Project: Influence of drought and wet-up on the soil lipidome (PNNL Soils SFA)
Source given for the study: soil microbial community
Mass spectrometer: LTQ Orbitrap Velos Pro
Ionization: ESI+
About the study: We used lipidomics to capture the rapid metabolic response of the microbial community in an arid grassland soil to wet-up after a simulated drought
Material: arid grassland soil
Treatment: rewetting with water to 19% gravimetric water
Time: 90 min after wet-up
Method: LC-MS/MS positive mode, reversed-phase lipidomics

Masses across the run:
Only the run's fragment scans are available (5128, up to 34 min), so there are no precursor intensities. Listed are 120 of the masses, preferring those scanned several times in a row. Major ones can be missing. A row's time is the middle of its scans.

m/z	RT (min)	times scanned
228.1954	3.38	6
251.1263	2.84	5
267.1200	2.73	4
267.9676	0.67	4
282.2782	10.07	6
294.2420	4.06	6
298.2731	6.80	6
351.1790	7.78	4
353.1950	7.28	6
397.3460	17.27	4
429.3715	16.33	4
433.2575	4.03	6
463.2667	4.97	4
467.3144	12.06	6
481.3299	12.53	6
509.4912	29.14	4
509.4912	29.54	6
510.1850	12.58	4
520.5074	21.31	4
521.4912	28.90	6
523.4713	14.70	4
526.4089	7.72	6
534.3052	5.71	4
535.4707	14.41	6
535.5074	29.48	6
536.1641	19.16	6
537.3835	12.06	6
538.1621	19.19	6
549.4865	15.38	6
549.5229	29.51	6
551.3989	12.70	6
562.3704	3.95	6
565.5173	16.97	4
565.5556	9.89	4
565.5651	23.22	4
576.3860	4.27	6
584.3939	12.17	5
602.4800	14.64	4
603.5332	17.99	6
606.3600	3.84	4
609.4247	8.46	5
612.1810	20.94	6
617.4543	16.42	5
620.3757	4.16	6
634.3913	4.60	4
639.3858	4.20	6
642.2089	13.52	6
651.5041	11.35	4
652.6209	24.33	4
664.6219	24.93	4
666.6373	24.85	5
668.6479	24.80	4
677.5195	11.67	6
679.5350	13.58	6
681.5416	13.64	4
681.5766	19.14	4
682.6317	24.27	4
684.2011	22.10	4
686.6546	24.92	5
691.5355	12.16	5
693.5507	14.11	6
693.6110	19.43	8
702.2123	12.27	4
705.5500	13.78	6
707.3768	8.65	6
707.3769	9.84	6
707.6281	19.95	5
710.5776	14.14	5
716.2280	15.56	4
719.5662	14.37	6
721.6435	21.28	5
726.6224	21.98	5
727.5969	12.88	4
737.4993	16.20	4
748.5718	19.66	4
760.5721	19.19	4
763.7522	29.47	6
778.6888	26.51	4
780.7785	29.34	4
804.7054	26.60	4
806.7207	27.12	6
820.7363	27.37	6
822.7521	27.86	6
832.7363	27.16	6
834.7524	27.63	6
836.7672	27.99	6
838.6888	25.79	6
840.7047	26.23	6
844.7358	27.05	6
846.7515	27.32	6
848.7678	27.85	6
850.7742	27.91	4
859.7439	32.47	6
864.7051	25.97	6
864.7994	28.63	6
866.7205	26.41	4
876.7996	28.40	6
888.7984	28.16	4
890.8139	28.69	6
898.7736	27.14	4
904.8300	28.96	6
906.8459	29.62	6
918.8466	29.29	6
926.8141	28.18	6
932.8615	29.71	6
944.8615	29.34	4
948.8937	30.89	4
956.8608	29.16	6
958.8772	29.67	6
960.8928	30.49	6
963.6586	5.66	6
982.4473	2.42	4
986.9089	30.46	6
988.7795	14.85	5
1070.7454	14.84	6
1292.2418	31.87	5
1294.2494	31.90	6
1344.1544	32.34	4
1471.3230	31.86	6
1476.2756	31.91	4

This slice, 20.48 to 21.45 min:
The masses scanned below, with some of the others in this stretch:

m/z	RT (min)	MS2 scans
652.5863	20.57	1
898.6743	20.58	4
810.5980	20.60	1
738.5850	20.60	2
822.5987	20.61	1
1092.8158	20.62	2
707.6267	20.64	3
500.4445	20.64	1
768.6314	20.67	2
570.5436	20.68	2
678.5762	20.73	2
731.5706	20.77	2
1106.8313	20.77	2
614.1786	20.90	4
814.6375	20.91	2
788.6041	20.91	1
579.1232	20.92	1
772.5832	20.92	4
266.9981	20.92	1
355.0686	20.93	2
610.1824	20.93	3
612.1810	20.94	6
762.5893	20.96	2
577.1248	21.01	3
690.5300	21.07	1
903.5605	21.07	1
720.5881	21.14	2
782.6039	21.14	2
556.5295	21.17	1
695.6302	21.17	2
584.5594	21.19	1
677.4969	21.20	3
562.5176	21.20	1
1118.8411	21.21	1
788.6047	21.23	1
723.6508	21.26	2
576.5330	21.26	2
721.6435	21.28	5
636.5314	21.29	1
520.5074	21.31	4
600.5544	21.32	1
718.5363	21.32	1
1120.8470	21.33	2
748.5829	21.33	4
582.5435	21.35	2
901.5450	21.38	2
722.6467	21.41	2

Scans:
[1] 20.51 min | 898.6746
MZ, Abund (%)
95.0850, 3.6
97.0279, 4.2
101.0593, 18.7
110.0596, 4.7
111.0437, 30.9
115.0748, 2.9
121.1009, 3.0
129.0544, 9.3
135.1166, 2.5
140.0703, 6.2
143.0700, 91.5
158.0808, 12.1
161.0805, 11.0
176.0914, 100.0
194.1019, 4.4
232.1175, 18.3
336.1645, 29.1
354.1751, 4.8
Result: By mass alone: 158.0808 C7H12NO3+, 143.0700 C7H11O3+, 140.0703 C7H10NO2+, 129.0544 C6H9O3+. Formula: undetermined. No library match.

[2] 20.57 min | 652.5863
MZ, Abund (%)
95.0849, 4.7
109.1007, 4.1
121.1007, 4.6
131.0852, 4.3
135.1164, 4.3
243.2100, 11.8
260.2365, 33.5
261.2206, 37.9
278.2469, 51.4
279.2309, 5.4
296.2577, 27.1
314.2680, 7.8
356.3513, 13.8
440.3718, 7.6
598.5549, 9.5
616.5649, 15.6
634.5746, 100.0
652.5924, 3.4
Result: Assigned product ions: 634.5746 C40H76NO4+, 278.2469 C18H32NO+, 261.2206 C18H29O+, 260.2365 C18H30N+. Ion C40H78NO5+, likely [M+H]+ of C40H77NO5; structure open. Estimated probability 0.99.

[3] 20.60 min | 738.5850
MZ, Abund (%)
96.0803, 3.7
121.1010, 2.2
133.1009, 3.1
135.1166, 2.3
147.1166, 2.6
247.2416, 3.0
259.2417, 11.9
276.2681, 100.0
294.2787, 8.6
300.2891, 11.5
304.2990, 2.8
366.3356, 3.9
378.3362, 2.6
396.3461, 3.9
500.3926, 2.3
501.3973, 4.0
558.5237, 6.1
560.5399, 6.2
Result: Assigned ions: 276.2681 C19H34N+, 259.2417 C19H31+. Ion C43H80NO8+, likely [M+H]+ of C43H79NO8; structure open. Estimated probability 0.98.

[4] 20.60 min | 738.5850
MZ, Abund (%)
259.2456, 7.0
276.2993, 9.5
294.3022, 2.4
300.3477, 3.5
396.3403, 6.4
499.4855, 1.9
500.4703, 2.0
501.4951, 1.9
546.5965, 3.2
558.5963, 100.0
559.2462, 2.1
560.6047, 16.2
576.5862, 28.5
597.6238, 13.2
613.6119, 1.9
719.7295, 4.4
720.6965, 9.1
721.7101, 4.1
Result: Ion C43H80NO8+, likely [M+H]+ of C43H79NO8; structure open. A better scan would help confirm this. Estimated probability 0.92.

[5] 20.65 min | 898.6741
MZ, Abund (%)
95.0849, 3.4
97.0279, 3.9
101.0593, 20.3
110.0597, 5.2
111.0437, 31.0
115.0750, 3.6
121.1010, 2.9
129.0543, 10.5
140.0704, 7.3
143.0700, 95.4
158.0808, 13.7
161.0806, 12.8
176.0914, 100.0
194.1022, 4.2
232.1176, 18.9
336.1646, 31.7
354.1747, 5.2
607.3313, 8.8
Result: By mass alone: 158.0808 C7H12NO3+, 143.0700 C7H11O3+, 140.0704 C7H10NO2+, 129.0543 C6H9O3+, 111.0437 C6H7O2+. Formula: undetermined. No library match.

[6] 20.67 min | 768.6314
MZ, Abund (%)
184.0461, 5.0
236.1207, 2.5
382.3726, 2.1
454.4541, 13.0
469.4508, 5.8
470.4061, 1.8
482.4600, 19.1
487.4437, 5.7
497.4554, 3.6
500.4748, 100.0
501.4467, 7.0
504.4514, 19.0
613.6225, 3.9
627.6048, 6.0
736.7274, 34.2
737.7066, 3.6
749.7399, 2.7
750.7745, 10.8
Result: Tentative composition C45H86NO8+. A better scan would help confirm this.

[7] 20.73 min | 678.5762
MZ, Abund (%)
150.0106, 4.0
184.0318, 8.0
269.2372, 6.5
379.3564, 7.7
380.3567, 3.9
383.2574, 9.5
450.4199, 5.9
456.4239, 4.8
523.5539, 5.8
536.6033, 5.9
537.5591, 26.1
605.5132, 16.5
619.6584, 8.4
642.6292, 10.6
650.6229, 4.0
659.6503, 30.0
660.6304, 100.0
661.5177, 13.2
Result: Neutral losses: C2H8NO4P to 537.5591. Ion formula C38H81NO6P+; adduct and structure open. A better scan would help confirm this.

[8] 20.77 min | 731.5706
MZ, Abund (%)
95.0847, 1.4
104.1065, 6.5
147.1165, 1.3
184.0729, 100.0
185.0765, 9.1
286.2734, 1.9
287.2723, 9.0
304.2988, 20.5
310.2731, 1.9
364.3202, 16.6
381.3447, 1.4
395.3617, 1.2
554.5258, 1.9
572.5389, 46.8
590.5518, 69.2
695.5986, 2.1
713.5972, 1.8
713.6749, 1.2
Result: Neutral losses: C2H8NO4P to 590.5518. By mass alone: 104.1065 C5H14NO+. Candidate ion formulas, none certain: C40H80N2O7P+ 0.10. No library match.

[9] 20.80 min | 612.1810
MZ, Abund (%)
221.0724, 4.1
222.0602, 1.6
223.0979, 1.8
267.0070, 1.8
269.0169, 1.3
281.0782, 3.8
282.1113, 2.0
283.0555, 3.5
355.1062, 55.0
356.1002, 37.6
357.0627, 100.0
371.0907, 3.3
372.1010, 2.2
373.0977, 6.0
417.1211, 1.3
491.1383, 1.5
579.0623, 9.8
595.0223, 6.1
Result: Likely siloxane background ion. A better scan would help confirm this. Estimated probability 0.93.

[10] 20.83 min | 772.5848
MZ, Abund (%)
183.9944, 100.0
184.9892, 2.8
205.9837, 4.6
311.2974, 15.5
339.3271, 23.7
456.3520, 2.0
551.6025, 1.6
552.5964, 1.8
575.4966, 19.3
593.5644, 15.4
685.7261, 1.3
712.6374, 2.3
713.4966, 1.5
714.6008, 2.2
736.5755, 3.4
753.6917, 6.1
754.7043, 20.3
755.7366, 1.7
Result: Ion C43H83NO8P+, likely [M+H]+ of C43H82NO8P; structure open. A better scan would help confirm this. Estimated probability 0.70.

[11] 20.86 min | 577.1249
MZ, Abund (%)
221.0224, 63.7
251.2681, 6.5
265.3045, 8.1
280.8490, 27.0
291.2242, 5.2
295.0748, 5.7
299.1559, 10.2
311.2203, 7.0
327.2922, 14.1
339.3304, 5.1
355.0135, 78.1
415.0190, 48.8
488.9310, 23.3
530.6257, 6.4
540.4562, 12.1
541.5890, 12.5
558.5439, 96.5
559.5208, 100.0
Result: Likely siloxane background ion. A better scan would help confirm this. Estimated probability 0.93.

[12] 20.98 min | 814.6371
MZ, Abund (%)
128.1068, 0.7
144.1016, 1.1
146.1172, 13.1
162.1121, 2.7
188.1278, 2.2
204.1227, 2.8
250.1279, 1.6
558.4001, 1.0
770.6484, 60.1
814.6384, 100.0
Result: Neutral losses: CO2 to 770.6484. By mass alone: 146.1172 C7H16NO2+. Formula: undetermined. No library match.

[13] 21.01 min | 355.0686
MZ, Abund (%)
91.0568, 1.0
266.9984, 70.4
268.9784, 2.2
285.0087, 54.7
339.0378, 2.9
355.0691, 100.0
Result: Likely siloxane background ion. Estimated probability 0.95.

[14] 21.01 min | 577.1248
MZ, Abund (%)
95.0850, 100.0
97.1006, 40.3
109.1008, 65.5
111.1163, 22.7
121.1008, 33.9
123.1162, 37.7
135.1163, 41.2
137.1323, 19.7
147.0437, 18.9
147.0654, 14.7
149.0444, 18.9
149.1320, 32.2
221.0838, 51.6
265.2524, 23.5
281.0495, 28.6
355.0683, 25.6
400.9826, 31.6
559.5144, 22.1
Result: By mass alone: 135.1163 C10H15+, 123.1162 C9H15+, 109.1008 C8H13+, 97.1006 C7H13+, 95.0850 C7H11+. Formula: undetermined. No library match.

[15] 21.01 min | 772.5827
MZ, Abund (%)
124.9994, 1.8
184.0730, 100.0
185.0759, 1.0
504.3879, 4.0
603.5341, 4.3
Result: Peaks explained: 603.5341 C39H71O4+, 184.0730 C5H15NO4P+. Ion formula C43H83NO8P+; adduct and structure open. Estimated probability 0.99.

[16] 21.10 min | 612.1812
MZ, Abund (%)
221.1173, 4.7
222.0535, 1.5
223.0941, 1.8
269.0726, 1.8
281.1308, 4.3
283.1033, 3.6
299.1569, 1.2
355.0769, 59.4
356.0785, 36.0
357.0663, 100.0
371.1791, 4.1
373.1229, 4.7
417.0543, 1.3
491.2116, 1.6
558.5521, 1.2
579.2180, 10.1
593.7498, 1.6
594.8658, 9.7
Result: Likely siloxane background ion. A better scan would help confirm this. Estimated probability 0.93.

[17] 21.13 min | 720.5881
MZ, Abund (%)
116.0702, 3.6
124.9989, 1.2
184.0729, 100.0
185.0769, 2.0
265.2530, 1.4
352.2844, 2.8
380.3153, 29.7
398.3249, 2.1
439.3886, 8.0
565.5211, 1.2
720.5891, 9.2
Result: Fragments: 380.3153 C23H42NO3+, 184.0729 C5H15NO4P+. ether phosphatidylcholine; PC O-32:0; C40H82NO7P; [M+H]+.

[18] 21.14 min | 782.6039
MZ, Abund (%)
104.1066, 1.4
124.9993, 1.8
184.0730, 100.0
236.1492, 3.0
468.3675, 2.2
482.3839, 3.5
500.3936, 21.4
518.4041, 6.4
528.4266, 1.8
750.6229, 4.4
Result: Ion formula C45H85NO7P+; adduct and structure open. Estimated probability 0.99. Likely class: Glycerophospholipids.

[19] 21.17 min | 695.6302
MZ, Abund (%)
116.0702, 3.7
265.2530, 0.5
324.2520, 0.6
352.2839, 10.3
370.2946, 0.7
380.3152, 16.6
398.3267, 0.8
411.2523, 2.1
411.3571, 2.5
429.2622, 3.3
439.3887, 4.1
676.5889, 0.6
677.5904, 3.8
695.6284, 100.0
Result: By mass alone: 116.0702 C5H10NO2+. Candidate ion formulas, none certain: C42H83N2O5+ 0.13. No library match.

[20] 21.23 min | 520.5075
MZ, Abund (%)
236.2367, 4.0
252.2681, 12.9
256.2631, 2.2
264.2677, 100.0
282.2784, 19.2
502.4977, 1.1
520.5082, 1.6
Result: Peaks explained: 282.2784 C18H36NO+, 264.2677 C18H34N+, 252.2681 C17H34N+. Cer 18:1;O2/16:0, C34H67NO3, [M+H-H2O]+; ceramide by its class-specific fragments.

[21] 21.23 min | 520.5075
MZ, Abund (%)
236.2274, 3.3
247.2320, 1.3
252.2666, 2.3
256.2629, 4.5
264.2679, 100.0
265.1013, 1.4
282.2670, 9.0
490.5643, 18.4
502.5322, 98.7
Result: Assigned product ions: 264.2679 C18H34N+, 256.2629 C16H34NO+. Cer 18:1;O2/16:0, C34H67NO3, [M+H-H2O]+; ceramide by its class-specific fragments.

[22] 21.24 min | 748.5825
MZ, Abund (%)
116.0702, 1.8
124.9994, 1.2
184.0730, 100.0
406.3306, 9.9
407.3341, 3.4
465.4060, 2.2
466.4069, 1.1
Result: phosphatidylcholine; PC 33:0; C41H82NO8P; [M+H]+. Sum composition; the individual chains are not resolved.

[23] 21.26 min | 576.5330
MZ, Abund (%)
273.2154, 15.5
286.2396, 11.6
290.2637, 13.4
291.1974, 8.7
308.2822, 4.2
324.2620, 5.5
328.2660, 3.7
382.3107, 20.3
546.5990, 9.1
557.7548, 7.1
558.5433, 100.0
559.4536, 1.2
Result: Ion formula C37H70NO3+; adduct and structure open. A better scan would help confirm this. Some main peaks are unassigned, so the spectrum may be mixed.

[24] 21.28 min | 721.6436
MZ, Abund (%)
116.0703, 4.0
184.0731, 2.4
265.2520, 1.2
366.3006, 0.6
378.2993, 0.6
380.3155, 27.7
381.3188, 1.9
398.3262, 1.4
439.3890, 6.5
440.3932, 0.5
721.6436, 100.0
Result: By mass alone: 116.0703 C5H10NO2+. Candidate ion formulas, none certain: C44H85N2O5+ 0.52. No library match.

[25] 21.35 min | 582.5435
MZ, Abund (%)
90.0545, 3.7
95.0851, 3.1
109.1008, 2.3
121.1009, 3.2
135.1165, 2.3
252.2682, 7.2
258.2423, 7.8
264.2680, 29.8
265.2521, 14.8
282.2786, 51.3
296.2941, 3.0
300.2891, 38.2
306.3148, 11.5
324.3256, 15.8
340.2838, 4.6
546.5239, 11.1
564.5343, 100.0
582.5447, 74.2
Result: Ion formula C36H72NO4+; adduct and structure open. Estimated probability 1.00.

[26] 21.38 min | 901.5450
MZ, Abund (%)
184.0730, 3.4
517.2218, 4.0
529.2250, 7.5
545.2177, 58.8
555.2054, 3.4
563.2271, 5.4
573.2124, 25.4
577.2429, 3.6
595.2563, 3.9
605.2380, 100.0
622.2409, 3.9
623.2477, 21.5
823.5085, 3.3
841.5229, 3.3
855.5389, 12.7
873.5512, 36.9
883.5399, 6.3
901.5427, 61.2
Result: Neutral losses: CO to 873.5512, CH2O2 to 855.5389. Fragment formulas: 873.5512 C54H73N4O6+, 605.2380 C35H33N4O6+, 573.2124 C34H29N4O5+, 545.2177 C33H29N4O4+. Tentative composition C55H73N4O7+. Estimated probability 0.64.
Structure candidates for C55H72N4O7 [M+H]+, most likely first: C=Cc1c(C)c2cc3nc(c4c5[nH]c(cc6nc(cc1[nH]2)C(C=O)=C6CC)c(C)c5C(=O)C4(O)C(=O)OC)C(CCC(=O)OCC=C(C)CCCC(C)CCCC(C)CCCC(C)C)C3C: 43% | not listed: 57%

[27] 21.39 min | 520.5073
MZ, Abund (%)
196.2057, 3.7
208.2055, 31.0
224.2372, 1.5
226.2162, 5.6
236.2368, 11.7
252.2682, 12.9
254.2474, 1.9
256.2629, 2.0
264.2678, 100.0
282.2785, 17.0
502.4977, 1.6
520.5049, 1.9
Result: Fragment formulas: 282.2785 C18H36NO+, 264.2678 C18H34N+, 252.2682 C17H34N+, 236.2368 C16H30N+, 226.2162 C14H28NO+, 208.2055 C14H26N+. [M+H-H2O]+ of Cer 34:1;O2, C34H67NO3 (rule-based lipid annotation). Only the total of carbons and double bonds is known.

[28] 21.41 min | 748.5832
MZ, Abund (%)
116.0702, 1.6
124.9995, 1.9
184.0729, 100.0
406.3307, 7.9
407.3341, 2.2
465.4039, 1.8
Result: Assigned ions: 406.3307 C25H44NO3+, 184.0729 C5H15NO4P+. Lipid: PC 33:0 (C41H82NO8P, [M+H]+).

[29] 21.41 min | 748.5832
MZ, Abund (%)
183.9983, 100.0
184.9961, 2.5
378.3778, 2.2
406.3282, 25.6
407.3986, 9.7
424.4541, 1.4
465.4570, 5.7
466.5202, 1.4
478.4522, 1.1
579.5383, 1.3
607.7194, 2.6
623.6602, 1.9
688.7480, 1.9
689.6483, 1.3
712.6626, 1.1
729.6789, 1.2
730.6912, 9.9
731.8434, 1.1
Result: Ion formula C41H83NO8P+; adduct and structure open. A better scan would help confirm this.

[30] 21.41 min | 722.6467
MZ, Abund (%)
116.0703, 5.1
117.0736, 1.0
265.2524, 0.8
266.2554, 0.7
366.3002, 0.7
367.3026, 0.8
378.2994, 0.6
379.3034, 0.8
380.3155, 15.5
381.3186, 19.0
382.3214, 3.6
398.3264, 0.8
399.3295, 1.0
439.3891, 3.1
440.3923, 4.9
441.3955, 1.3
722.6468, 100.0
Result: Candidate ion formulas, none certain: C45H88NO3S+ 0.67. Under C45H88NO3S+: fragment formulas: 440.3923 C27H54NOS+, 381.3186 C24H45OS+, 380.3155 C23H42NO3+, 116.0703 C5H10NO2+. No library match.

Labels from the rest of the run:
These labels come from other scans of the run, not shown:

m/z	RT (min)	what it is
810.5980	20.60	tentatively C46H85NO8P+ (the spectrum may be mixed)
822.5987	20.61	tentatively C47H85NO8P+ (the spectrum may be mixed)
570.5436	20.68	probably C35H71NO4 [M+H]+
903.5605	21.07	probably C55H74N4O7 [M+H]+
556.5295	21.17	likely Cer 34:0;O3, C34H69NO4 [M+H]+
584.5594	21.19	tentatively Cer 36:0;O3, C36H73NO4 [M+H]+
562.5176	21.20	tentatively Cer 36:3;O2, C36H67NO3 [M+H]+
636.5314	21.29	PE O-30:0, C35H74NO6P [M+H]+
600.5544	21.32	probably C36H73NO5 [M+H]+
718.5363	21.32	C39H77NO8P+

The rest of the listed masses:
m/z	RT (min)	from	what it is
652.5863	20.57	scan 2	probably C40H77NO5 [M+H]+
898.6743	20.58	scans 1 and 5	unlabelled
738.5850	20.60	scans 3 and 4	probably C43H79NO8 [M+H]+
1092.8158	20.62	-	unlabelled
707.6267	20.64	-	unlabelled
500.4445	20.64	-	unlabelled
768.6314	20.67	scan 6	tentatively C45H86NO8+
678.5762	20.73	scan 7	probably C38H81NO6P+
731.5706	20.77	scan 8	unlabelled
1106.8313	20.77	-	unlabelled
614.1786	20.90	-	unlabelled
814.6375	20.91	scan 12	unlabelled
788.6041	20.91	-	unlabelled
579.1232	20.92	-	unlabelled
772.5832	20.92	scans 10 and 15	probably C43H82NO8P [M+H]+
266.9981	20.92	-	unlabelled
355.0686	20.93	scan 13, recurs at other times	probably a siloxane background ion (perhaps background, or a peak's tail)
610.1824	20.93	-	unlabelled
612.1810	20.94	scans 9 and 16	probably a siloxane background ion
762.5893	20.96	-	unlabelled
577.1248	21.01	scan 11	probably a siloxane background ion
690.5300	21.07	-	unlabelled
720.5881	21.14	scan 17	PC O-32:0, C40H82NO7P [M+H]+
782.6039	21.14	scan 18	C45H85NO7P+
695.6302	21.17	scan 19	unlabelled
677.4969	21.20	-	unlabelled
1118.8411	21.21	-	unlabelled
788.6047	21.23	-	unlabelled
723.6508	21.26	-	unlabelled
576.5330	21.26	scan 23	probably C37H70NO3+ (the spectrum may be mixed)
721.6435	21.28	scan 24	unlabelled
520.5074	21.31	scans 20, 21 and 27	Cer 18:1;O2/16:0, C34H67NO3 [M+H-H2O]+
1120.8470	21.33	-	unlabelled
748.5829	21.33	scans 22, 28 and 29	PC 33:0, C41H82NO8P [M+H]+
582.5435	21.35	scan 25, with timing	probably [M+H-H2O]+ of the molecule that gives 600.5544 (C36H73NO5)
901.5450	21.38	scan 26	tentatively C55H73N4O7+
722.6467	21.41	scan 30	unlabelled

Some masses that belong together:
- At 21.32 min, 2 masses probably come from one molecule, C36H73NO5: 600.5544 [M+H]+ and 582.5435 [M+H-H2O]+.